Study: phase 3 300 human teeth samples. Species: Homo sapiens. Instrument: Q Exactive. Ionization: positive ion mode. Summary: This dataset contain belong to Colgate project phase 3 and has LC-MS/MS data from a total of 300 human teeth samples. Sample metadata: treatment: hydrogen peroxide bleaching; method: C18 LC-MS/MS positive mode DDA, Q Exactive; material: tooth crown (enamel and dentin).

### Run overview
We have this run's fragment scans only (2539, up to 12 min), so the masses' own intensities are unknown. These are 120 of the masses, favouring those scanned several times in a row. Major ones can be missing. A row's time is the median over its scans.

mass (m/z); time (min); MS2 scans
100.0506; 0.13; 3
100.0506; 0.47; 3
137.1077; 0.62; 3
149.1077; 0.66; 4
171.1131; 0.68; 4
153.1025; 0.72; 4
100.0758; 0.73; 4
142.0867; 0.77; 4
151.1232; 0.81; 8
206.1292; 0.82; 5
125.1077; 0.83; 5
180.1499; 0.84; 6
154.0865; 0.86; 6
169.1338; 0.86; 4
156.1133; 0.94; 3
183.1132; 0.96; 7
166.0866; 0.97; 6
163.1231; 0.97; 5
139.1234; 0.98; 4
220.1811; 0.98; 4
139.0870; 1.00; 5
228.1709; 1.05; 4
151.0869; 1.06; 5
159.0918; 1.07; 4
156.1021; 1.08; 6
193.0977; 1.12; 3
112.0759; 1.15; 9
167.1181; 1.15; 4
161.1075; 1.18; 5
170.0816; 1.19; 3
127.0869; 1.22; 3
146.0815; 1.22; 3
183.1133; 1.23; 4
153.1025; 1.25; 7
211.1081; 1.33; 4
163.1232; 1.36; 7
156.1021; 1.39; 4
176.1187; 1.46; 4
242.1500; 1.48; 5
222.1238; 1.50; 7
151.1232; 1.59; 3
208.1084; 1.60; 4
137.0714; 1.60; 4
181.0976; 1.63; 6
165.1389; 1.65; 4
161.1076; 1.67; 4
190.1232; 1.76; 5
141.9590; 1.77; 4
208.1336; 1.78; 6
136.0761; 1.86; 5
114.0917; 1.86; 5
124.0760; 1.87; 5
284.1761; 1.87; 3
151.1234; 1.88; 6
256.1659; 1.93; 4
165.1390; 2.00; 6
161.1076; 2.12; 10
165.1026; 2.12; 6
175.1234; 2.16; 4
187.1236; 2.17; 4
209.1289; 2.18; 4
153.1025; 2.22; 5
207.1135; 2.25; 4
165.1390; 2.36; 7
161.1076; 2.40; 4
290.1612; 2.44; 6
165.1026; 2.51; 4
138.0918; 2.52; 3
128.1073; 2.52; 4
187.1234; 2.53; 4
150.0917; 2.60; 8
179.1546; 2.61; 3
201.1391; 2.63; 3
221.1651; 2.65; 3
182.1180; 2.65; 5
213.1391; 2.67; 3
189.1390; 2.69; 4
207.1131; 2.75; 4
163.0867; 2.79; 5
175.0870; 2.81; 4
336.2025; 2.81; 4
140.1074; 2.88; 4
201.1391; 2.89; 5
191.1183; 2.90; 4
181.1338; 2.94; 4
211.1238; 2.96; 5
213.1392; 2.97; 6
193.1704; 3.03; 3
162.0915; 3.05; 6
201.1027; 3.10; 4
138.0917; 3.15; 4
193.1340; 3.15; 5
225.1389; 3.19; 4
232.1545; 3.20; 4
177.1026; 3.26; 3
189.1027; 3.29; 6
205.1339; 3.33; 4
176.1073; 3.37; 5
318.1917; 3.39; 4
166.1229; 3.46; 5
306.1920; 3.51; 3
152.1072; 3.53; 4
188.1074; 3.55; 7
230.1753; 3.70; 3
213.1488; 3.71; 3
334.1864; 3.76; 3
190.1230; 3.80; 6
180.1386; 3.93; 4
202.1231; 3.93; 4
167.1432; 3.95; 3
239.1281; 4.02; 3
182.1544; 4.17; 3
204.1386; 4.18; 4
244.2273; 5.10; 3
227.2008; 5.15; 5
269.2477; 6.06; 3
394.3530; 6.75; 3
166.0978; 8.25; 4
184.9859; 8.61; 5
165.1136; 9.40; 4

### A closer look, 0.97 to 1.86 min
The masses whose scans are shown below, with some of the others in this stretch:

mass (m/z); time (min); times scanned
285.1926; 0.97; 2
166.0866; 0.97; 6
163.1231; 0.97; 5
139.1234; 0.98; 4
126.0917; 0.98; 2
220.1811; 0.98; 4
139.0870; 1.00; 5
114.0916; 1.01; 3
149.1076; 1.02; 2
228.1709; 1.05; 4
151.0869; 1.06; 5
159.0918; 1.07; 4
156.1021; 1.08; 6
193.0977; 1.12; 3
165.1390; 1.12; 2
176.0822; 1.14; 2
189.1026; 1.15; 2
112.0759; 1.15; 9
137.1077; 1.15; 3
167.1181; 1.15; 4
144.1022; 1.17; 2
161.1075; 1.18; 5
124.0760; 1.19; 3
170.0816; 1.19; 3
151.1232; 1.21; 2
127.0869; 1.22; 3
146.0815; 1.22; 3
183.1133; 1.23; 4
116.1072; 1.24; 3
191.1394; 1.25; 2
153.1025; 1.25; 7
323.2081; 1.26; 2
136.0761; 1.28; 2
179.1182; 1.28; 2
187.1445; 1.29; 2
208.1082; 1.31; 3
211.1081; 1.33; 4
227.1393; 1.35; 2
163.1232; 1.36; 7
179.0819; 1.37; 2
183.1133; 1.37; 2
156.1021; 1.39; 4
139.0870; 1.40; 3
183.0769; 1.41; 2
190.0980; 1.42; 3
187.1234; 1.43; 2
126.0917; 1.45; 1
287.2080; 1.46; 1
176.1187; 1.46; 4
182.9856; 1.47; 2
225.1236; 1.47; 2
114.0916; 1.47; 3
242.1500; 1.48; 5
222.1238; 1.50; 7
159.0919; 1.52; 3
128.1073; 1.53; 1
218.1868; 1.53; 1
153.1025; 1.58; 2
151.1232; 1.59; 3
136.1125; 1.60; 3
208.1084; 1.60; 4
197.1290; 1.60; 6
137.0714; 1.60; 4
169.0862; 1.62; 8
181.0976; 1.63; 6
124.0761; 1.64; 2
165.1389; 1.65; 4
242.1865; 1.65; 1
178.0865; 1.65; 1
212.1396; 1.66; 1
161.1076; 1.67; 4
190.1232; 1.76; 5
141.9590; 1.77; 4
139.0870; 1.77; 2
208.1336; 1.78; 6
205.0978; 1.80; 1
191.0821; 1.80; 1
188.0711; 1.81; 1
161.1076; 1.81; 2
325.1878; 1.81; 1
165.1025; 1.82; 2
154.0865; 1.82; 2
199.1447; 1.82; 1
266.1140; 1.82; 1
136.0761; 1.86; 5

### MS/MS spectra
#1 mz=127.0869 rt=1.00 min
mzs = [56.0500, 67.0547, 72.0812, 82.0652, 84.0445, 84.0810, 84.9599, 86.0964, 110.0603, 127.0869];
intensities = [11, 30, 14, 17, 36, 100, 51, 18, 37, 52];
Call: Ion C6H11N2O+, likely [M+H]+ of C6H10N2O; structure open.
Assigned peaks: 127.0869 C6H11N2O+ (precursor); 110.0603 C6H8NO+ (NH3 lost); 84.0810 C5H10N+ (HNCO lost); 84.0445 C4H6NO+ (C2H5N lost); 82.0652 C5H8N+ (CH3NO lost); 72.0812 C4H10N+ (C2HNO lost); 67.0547 C5H7+ (CH4N2O lost); 56.0500 C3H6N+ (C3H5NO lost)

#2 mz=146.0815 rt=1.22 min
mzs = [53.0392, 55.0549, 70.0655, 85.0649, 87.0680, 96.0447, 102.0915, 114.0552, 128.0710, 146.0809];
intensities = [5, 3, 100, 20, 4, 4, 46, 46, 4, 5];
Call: Composition C6H12NO3+; not identified further.
Assigned peaks: 146.0809 C6H12NO3+ (precursor); 114.0552 C5H8NO2+ (CH4O lost); 102.0915 C5H12NO+ (CO2 lost); 96.0447 C5H6NO+; 85.0649 C5H9O+ (CH3NO2 lost); 70.0655 C4H8N+ (C2H4O3 lost); 53.0392 C4H5+ (C2H7NO3 lost)

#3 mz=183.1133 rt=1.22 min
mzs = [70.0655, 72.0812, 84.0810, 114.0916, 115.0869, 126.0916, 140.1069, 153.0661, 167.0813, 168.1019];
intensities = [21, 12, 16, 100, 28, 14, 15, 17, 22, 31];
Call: Best ion formula, uncertain: C9H15N2O2+.
Assigned peaks: 167.0813 C8H11N2O2+ (CH4 lost); 153.0661 C7H9N2O2+ (C2H6 lost); 140.1069 C8H14NO+ (HNCO lost); 126.0916 C7H12NO+ (C2H3NO lost); 115.0869 C5H11N2O+ (C4H4O lost); 114.0916 C6H12NO+ (C3H3NO lost); 84.0810 C5H10N+ (C4H5NO2 lost); 72.0812 C4H10N+; 70.0655 C4H8N+

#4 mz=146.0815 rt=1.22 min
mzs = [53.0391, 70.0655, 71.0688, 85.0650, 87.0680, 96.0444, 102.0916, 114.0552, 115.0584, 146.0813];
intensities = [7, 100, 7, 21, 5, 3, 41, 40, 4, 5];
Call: Composition C6H12NO3+; not identified further.
Assigned peaks: 146.0813 C6H12NO3+ (precursor); 114.0552 C5H8NO2+ (CH4O lost); 102.0916 C5H12NO+ (CO2 lost); 85.0650 C5H9O+ (CH3NO2 lost); 70.0655 C4H8N+ (C2H4O3 lost); 53.0391 C4H5+ (C2H7NO3 lost)

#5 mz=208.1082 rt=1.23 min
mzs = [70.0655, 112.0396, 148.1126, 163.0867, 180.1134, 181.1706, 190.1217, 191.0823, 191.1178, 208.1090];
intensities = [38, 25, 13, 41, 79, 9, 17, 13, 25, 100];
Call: Composition C10H14N3O2+; not identified further.
Assigned peaks: 208.1090 C10H14N3O2+ (precursor); 191.0823 C10H11N2O2+ (NH3 lost); 180.1134 C9H14N3O+ (CO lost); 163.0867 C9H11N2O+ (CH3NO lost); 112.0396 C5H6NO2+ (C5H8N2 lost); 70.0655 C4H8N+

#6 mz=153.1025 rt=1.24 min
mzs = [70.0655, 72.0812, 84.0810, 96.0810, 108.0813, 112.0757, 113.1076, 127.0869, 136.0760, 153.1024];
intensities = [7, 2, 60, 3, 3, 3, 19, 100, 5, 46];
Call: Best ion formula, uncertain: C8H13N2O+.
Assigned peaks: 153.1024 C8H13N2O+ (precursor); 136.0760 C8H10NO+ (NH3 lost); 127.0869 C6H11N2O+ (C2H2 lost); 84.0810 C5H10N+ (C3H3NO lost); 70.0655 C4H8N+ (C4H5NO lost)

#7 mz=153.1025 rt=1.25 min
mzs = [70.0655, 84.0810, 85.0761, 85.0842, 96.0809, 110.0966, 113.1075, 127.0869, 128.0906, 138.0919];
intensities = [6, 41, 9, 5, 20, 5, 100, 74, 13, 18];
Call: Best ion formula, uncertain: C8H13N2O+.
Assigned peaks: 127.0869 C6H11N2O+ (C2H2 lost); 110.0966 C7H12N+ (HNCO lost); 96.0809 C6H10N+ (C2H3NO lost); 85.0761 C4H9N2+ (C4H4O lost); 84.0810 C5H10N+ (C3H3NO lost); 70.0655 C4H8N+ (C4H5NO lost)

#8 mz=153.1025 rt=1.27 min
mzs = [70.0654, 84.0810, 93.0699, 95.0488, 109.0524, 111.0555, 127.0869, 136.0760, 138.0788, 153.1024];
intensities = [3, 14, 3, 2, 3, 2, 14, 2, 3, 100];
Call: Composition C8H13N2O+; not identified further.
Assigned peaks: 153.1024 C8H13N2O+ (precursor); 138.0788 C7H10N2O+•; 136.0760 C8H10NO+ (NH3 lost); 127.0869 C6H11N2O+ (C2H2 lost); 111.0555 C5H7N2O+ (C3H6 lost); 109.0524 C6H7NO+•; 95.0488 C6H7O+ (C2H6N2 lost); 93.0699 C7H9+ (CH4N2O lost); 84.0810 C5H10N+ (C3H3NO lost); 70.0654 C4H8N+ (C4H5NO lost)

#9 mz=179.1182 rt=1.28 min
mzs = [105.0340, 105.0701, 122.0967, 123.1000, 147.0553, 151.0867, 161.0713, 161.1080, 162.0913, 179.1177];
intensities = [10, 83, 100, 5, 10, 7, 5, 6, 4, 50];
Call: Composition C10H15N2O+; not identified further.
Assigned peaks: 179.1177 C10H15N2O+ (precursor); 162.0913 C10H12NO+ (NH3 lost); 161.1080 C10H13N2+ (H2O lost); 151.0867 C8H11N2O+ (C2H4 lost); 122.0967 C8H12N+ (C2H3NO lost); 105.0701 C8H9+ (C2H6N2O lost); 105.0340 C7H5O+ (C3H10N2 lost)

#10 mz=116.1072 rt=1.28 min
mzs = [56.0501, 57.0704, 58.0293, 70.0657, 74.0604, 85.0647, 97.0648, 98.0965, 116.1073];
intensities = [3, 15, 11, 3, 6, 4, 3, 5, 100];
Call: Composition C6H14NO+; not identified further.
Assigned peaks: 116.1073 C6H14NO+ (precursor); 98.0965 C6H12N+ (H2O lost); 85.0647 C5H9O+ (CH5N lost); 74.0604 C3H8NO+ (C3H6 lost); 70.0657 C4H8N+ (C2H6O lost); 58.0293 C2H4NO+ (C4H10 lost); 57.0704 C4H9+ (C2H5NO lost); 56.0501 C3H6N+ (C3H8O lost)

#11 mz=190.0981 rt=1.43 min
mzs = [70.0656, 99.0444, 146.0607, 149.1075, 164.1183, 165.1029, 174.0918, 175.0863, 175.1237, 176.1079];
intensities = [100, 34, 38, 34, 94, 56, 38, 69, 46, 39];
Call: Best ion formula, uncertain: C10H12N3O+. A better scan would help confirm this.

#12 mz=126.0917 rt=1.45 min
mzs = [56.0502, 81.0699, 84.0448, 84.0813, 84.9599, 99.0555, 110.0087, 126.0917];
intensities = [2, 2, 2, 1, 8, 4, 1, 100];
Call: Best ion formula, uncertain: C7H12NO+.

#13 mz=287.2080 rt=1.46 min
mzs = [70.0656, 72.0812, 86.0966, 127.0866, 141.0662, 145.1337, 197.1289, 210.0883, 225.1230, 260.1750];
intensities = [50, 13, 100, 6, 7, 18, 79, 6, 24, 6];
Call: Tentative formulas, best first: C13H27N4O3+ 0.79. The first would be C13H26N4O3 as [M+H]+. Under C13H27N4O3+: fragments: 197.1289 C10H17N2O2+, 145.1337 C7H17N2O+, 141.0662 C6H9N2O2+, 127.0866 C6H11N2O+, 86.0966 C5H12N+, 72.0812 C4H10N+, 70.0656 C4H8N+. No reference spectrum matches.

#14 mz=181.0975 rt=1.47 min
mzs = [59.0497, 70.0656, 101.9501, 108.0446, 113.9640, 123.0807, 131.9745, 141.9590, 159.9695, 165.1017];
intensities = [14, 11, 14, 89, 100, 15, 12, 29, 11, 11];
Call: Composition C9H13N2O2+; not identified further. A better scan would help confirm this. Much of the strong signal is not assigned to this ion.

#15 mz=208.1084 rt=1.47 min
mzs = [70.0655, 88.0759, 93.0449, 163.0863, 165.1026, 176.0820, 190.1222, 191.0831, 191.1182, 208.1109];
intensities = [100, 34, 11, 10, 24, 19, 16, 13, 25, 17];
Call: Best ion formula, uncertain: C10H14N3O2+.
Assigned peaks: 208.1109 C10H14N3O2+ (precursor); 176.0820 C9H10N3O+ (CH4O lost); 165.1026 C9H13N2O+ (HNCO lost); 163.0863 C9H11N2O+ (CH3NO lost); 93.0449 C5H5N2+; 88.0759 C4H10NO+; 70.0655 C4H8N+

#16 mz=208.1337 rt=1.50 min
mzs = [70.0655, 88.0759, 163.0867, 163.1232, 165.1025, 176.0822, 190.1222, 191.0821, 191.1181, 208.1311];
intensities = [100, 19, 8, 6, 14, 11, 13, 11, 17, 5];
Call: Best ion formula, uncertain: C12H18NO2+.
Assigned peaks: 190.1222 C12H16NO+ (H2O lost); 88.0759 C4H10NO+; 70.0655 C4H8N+

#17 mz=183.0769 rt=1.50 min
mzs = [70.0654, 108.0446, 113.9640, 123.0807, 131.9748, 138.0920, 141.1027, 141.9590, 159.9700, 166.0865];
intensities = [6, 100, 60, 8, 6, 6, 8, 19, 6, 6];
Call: Ion C8H11N2O3+, likely [M+H]+ of C8H10N2O3; structure open.
Assigned peaks: 108.0446 C6H6NO+ (C2H5NO2 lost); 70.0654 C4H8N+

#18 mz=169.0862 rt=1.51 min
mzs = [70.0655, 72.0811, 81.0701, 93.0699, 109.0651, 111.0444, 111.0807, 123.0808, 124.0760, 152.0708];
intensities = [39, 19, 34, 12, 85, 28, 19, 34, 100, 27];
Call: Precursor loses CH2O2 to 123.0808, C2H4O2 to 109.0651. Small ions: 124.0760 C7H10NO+, 123.0808 C8H11O+, 111.0807 C7H11O+, 111.0444 C6H7O2+, 109.0651 C7H9O+, 93.0699 C7H9+, 81.0701 C6H9+. No confident formula. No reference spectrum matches.

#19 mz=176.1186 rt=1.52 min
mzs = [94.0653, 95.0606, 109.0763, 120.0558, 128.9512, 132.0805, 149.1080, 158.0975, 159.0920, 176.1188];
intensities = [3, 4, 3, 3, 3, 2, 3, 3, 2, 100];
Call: Best ion formula, uncertain: C10H14N3+.
Assigned peaks: 176.1188 C10H14N3+ (precursor); 159.0920 C10H11N2+ (NH3 lost); 149.1080 C9H13N2+ (HCN lost); 132.0805 C9H10N+ (CH4N2 lost); 120.0558 C6H6N3+ (C4H8 lost); 109.0763 C6H9N2+ (C4H5N lost); 95.0606 C5H7N2+ (C5H7N lost); 94.0653 C6H8N+ (C4H6N2 lost)

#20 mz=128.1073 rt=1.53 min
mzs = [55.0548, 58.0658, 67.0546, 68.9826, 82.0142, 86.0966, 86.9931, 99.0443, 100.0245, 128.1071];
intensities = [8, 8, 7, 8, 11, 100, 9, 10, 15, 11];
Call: Ion C7H14NO+, likely [M+H]+ of C7H13NO; structure open.
Assigned peaks: 128.1071 C7H14NO+ (precursor); 86.0966 C5H12N+ (C2H2O lost); 67.0546 C5H7+ (C2H7NO lost); 58.0658 C3H8N+ (C4H6O lost); 55.0548 C4H7+ (C3H7NO lost)

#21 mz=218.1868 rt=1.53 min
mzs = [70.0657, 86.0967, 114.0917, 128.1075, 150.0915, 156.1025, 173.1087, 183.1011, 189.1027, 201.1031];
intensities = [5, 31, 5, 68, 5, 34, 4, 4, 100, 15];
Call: Best ion formula, uncertain: C10H24N3O2+.

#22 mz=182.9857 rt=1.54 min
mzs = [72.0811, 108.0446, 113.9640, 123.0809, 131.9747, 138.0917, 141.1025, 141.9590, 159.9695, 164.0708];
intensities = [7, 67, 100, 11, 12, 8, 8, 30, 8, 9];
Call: Probably not a sample metabolite as such: iron adduct ion, FeC5H7N2O2+.

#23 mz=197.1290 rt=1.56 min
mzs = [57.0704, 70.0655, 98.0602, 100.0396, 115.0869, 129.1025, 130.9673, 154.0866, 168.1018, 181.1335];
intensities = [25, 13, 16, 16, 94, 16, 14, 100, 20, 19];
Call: Best ion formula, uncertain: C10H17N2O2+.
Assigned peaks: 168.1018 C9H14NO2+ (CH3N lost); 154.0866 C8H12NO2+ (C2H5N lost); 129.1025 C6H13N2O+ (C4H4O lost); 115.0869 C5H11N2O+ (C5H6O lost); 100.0396 C4H6NO2+ (C6H11N lost); 98.0602 C5H8NO+ (C5H9NO lost); 70.0655 C4H8N+; 57.0704 C4H9+

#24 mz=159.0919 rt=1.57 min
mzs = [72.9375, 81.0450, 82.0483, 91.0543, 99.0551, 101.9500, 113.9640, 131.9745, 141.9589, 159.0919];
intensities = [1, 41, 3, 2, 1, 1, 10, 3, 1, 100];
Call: [M+H]+ of C10H10N2; best candidate, uncertain: 5-benzyl-1H-imidazole, c1ccc(Cc2cnc[nH]2)cc1.
Structure candidates for C10H10N2 [M+H]+, most likely first: 0.65 5-benzyl-1H-imidazole, c1ccc(Cc2cnc[nH]2)cc1; 0.35 not listed
Assigned peaks: 159.0919 C10H11N2+ (precursor); 91.0543 C7H7+ (C3H4N2 lost); 81.0450 C4H5N2+ (C6H6 lost)

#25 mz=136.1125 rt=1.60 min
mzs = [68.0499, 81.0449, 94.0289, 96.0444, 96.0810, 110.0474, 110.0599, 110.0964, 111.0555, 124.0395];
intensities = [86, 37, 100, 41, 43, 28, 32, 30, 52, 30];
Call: Composition C9H14N+; not identified further. A better scan would help confirm this. Much of the strong signal is not assigned to this ion.

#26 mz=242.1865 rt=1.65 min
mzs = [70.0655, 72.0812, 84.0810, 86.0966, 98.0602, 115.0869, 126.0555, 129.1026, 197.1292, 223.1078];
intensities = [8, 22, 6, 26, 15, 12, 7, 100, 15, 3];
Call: Composition C12H24N3O2+; not identified further. Class: Carboxylic acids and derivatives. A better scan would help confirm this.
Structure candidates, most likely first: 0.08 isoleucyl-lysine, CCC(C)C(N)C(=O)NC(CCCCN)C(=O)O as [M+H-H2O]+; 0.07 3-(4-aminobutyl)-6-(2-methylpropyl)piperazine-2,5-dione, CC(C)CC1NC(=O)C(CCCCN)NC1=O as [M+H]+; 0.85 not listed
Assigned peaks: 197.1292 C10H17N2O2+ (C2H7N lost); 129.1026 C6H13N2O+; 126.0555 C6H8NO2+; 115.0869 C5H11N2O+; 98.0602 C5H8NO+; 86.0966 C5H12N+; 84.0810 C5H10N+; 72.0812 C4H10N+; 70.0655 C4H8N+

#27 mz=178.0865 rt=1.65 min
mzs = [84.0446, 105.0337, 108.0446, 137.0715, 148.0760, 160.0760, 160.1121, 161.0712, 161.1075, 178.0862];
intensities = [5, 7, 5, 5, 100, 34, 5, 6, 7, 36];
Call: Composition C10H12NO2+; not identified further.
Assigned peaks: 178.0862 C10H12NO2+ (precursor); 160.0760 C10H10NO+ (H2O lost); 148.0760 C9H10NO+ (CH2O lost); 108.0446 C6H6NO+ (C4H6O lost); 105.0337 C7H5O+ (C3H7NO lost); 84.0446 C4H6NO+ (C6H6O lost)

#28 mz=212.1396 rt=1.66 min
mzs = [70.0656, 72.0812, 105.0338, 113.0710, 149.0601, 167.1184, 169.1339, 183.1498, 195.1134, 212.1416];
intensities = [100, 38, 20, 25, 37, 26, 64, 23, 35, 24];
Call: Composition C10H18N3O2+; not identified further.
Assigned peaks: 212.1416 C10H18N3O2+ (precursor); 195.1134 C10H15N2O2+ (NH3 lost); 169.1339 C9H17N2O+ (HNCO lost); 167.1184 C9H15N2O+ (CH3NO lost); 113.0710 C5H9N2O+ (C5H9NO lost); 105.0338 C7H5O+; 72.0812 C4H10N+; 70.0656 C4H8N+

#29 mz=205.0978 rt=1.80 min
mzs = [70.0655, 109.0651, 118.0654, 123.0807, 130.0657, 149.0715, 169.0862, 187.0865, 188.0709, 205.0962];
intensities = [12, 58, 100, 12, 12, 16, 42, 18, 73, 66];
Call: Composition C11H13N2O2+; not identified further.
Assigned peaks: 205.0962 C11H13N2O2+ (precursor); 188.0709 C11H10NO2+ (NH3 lost); 187.0865 C11H11N2O+ (H2O lost); 149.0715 C8H9N2O+ (C3H4O lost); 130.0657 C9H8N+ (C2H5NO2 lost); 123.0807 C8H11O+ (C3H2N2O lost); 118.0654 C8H8N+ (C3H5NO2 lost); 109.0651 C7H9O+ (C4H4N2O lost); 70.0655 C4H8N+

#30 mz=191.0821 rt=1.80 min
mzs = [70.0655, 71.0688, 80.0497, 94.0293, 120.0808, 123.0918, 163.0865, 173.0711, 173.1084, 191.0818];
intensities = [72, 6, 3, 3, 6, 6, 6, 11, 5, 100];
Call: Composition C10H11N2O2+; not identified further.
Assigned peaks: 191.0818 C10H11N2O2+ (precursor); 173.0711 C10H9N2O+ (H2O lost); 163.0865 C9H11N2O+ (CO lost); 120.0808 C8H10N+ (C2HNO2 lost); 94.0293 C5H4NO+ (C5H7NO lost); 80.0497 C5H6N+; 70.0655 C4H8N+

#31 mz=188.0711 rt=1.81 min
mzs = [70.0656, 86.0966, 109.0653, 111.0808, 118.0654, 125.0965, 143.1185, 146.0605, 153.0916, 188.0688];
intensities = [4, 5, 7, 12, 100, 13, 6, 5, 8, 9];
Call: Composition C11H10NO2+; not identified further.
Assigned peaks: 188.0688 C11H10NO2+ (precursor); 146.0605 C9H8NO+ (C2H2O lost); 118.0654 C8H8N+ (C3H2O2 lost)

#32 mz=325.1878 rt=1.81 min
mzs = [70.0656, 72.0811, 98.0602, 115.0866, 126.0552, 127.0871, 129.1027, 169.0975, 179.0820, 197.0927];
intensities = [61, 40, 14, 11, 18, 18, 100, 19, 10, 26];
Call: Ion C15H25N4O4+, likely [M+H]+ of C15H24N4O4; structure open. Class: Carboxylic acids and derivatives.
Structure candidates for C15H24N4O4 [M+H]+, most likely first: 0.16 CC(NC(=O)C1CCCN1C=O)C(=O)NCC(=O)N1CCCC1 (in silico); 0.84 not listed
Assigned peaks: 197.0927 C9H13N2O3+; 179.0820 C9H11N2O2+; 169.0975 C8H13N2O2+; 129.1027 C6H13N2O+; 127.0871 C6H11N2O+; 126.0552 C6H8NO2+; 115.0866 C5H11N2O+; 98.0602 C5H8NO+; 72.0811 C4H10N+; 70.0656 C4H8N+

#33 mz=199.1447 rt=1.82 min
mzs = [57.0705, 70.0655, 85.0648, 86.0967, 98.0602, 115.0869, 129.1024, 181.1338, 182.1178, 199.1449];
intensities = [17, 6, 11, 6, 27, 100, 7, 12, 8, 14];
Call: Composition C10H19N2O2+; not identified further.
Assigned peaks: 199.1449 C10H19N2O2+ (precursor); 182.1178 C10H16NO2+ (NH3 lost); 181.1338 C10H17N2O+ (H2O lost); 129.1024 C6H13N2O+ (C4H6O lost); 115.0869 C5H11N2O+ (C5H8O lost); 98.0602 C5H8NO+; 86.0967 C5H12N+; 85.0648 C5H9O+; 70.0655 C4H8N+; 57.0705 C4H9+

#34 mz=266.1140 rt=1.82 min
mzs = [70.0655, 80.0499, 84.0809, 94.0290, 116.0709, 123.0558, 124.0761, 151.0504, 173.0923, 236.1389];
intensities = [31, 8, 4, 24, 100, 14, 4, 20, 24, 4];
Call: Ion C12H16N3O4+, likely [M+H]+ of C12H15N3O4; structure open.
Structure candidates for C12H15N3O4 [M+H]+, most likely first: 0.21 O=C(NCC(=O)N1CCCC1C(=O)O)c1ccc[nH]1 (in silico); 0.79 not listed
Assigned peaks: 173.0923 C7H13N2O3+ (C5H3NO lost); 151.0504 C7H7N2O2+; 124.0761 C7H10NO+; 123.0558 C6H7N2O+; 116.0709 C5H10NO2+; 94.0290 C5H4NO+; 80.0499 C5H6N+; 70.0655 C4H8N+

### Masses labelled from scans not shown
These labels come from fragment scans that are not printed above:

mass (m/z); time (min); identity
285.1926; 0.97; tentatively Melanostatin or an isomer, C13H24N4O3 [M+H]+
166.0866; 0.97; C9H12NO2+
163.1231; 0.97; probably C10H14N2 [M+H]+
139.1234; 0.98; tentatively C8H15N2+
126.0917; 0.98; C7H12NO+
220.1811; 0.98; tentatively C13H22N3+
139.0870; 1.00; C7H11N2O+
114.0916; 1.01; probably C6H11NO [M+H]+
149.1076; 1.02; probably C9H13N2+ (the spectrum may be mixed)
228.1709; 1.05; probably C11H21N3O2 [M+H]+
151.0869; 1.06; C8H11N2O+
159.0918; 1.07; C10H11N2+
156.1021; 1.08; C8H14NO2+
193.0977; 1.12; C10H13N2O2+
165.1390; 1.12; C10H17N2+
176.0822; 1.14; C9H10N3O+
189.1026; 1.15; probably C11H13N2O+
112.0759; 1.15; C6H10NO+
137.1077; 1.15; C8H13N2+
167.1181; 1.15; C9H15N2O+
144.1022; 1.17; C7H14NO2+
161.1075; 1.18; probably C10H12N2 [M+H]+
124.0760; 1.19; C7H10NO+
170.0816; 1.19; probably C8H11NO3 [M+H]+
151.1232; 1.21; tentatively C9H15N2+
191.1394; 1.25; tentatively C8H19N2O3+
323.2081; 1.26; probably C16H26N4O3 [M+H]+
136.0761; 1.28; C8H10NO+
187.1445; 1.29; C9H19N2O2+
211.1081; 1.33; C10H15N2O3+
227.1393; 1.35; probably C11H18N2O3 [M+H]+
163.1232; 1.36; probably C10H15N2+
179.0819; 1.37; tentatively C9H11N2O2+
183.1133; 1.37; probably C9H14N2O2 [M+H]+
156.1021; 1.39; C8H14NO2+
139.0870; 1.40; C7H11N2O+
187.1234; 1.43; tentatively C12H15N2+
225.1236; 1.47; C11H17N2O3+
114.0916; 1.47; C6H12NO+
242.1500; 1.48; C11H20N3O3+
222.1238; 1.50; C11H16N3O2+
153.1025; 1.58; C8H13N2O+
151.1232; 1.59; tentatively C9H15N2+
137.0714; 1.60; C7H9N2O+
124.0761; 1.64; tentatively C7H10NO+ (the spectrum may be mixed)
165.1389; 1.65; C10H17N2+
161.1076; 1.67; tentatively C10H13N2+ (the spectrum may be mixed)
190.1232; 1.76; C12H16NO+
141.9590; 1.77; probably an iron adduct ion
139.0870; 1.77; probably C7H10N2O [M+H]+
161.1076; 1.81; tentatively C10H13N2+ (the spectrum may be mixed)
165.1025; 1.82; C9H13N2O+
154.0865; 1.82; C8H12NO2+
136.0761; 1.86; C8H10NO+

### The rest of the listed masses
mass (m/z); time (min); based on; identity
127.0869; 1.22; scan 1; probably C6H10N2O [M+H]+
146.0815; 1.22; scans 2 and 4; C6H12NO3+
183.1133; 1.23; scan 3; tentatively C9H15N2O2+
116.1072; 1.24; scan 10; C6H14NO+
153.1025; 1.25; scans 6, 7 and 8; tentatively C8H13N2O+
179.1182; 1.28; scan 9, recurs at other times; C10H15N2O+ (perhaps background, or a peak's tail)
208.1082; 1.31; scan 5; C10H14N3O2+
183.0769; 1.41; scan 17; probably C8H10N2O3 [M+H]+
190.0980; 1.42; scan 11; tentatively C10H12N3O+
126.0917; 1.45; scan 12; tentatively C7H12NO+
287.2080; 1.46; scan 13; unknown
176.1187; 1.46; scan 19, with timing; probably [M+NH4]+ of the molecule that gives 159.0919 (tentatively 5-benzyl-1H-imidazole)
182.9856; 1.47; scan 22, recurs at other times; probably an iron adduct ion (perhaps background, or a peak's tail)
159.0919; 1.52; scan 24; tentatively 5-benzyl-1H-imidazole, C10H10N2 [M+H]+
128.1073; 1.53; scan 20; probably C7H13NO [M+H]+
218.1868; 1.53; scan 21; tentatively C10H24N3O2+
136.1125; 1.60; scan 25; probably C9H14N+ (the spectrum may be mixed)
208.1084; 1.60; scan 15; tentatively C10H14N3O2+
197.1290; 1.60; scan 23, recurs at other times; tentatively C10H17N2O2+ (perhaps background, or a peak's tail)
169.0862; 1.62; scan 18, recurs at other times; unknown (perhaps background, or a peak's tail)
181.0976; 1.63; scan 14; probably C9H13N2O2+ (the spectrum may be mixed)
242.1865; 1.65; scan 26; probably C12H24N3O2+
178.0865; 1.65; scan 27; C10H12NO2+
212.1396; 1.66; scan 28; C10H18N3O2+
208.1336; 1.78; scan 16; tentatively C12H18NO2+
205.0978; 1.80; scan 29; C11H13N2O2+
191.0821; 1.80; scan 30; C10H11N2O2+
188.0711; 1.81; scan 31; C11H10NO2+
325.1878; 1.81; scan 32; probably C15H24N4O4 [M+H]+
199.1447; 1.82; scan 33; C10H19N2O2+
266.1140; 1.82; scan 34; probably C12H15N3O4 [M+H]+

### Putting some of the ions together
- At 1.52 min, 2 masses probably come from one molecule, tentatively 5-benzyl-1H-imidazole (C10H10N2): 159.0919 [M+H]+ and 176.1187 [M+NH4]+.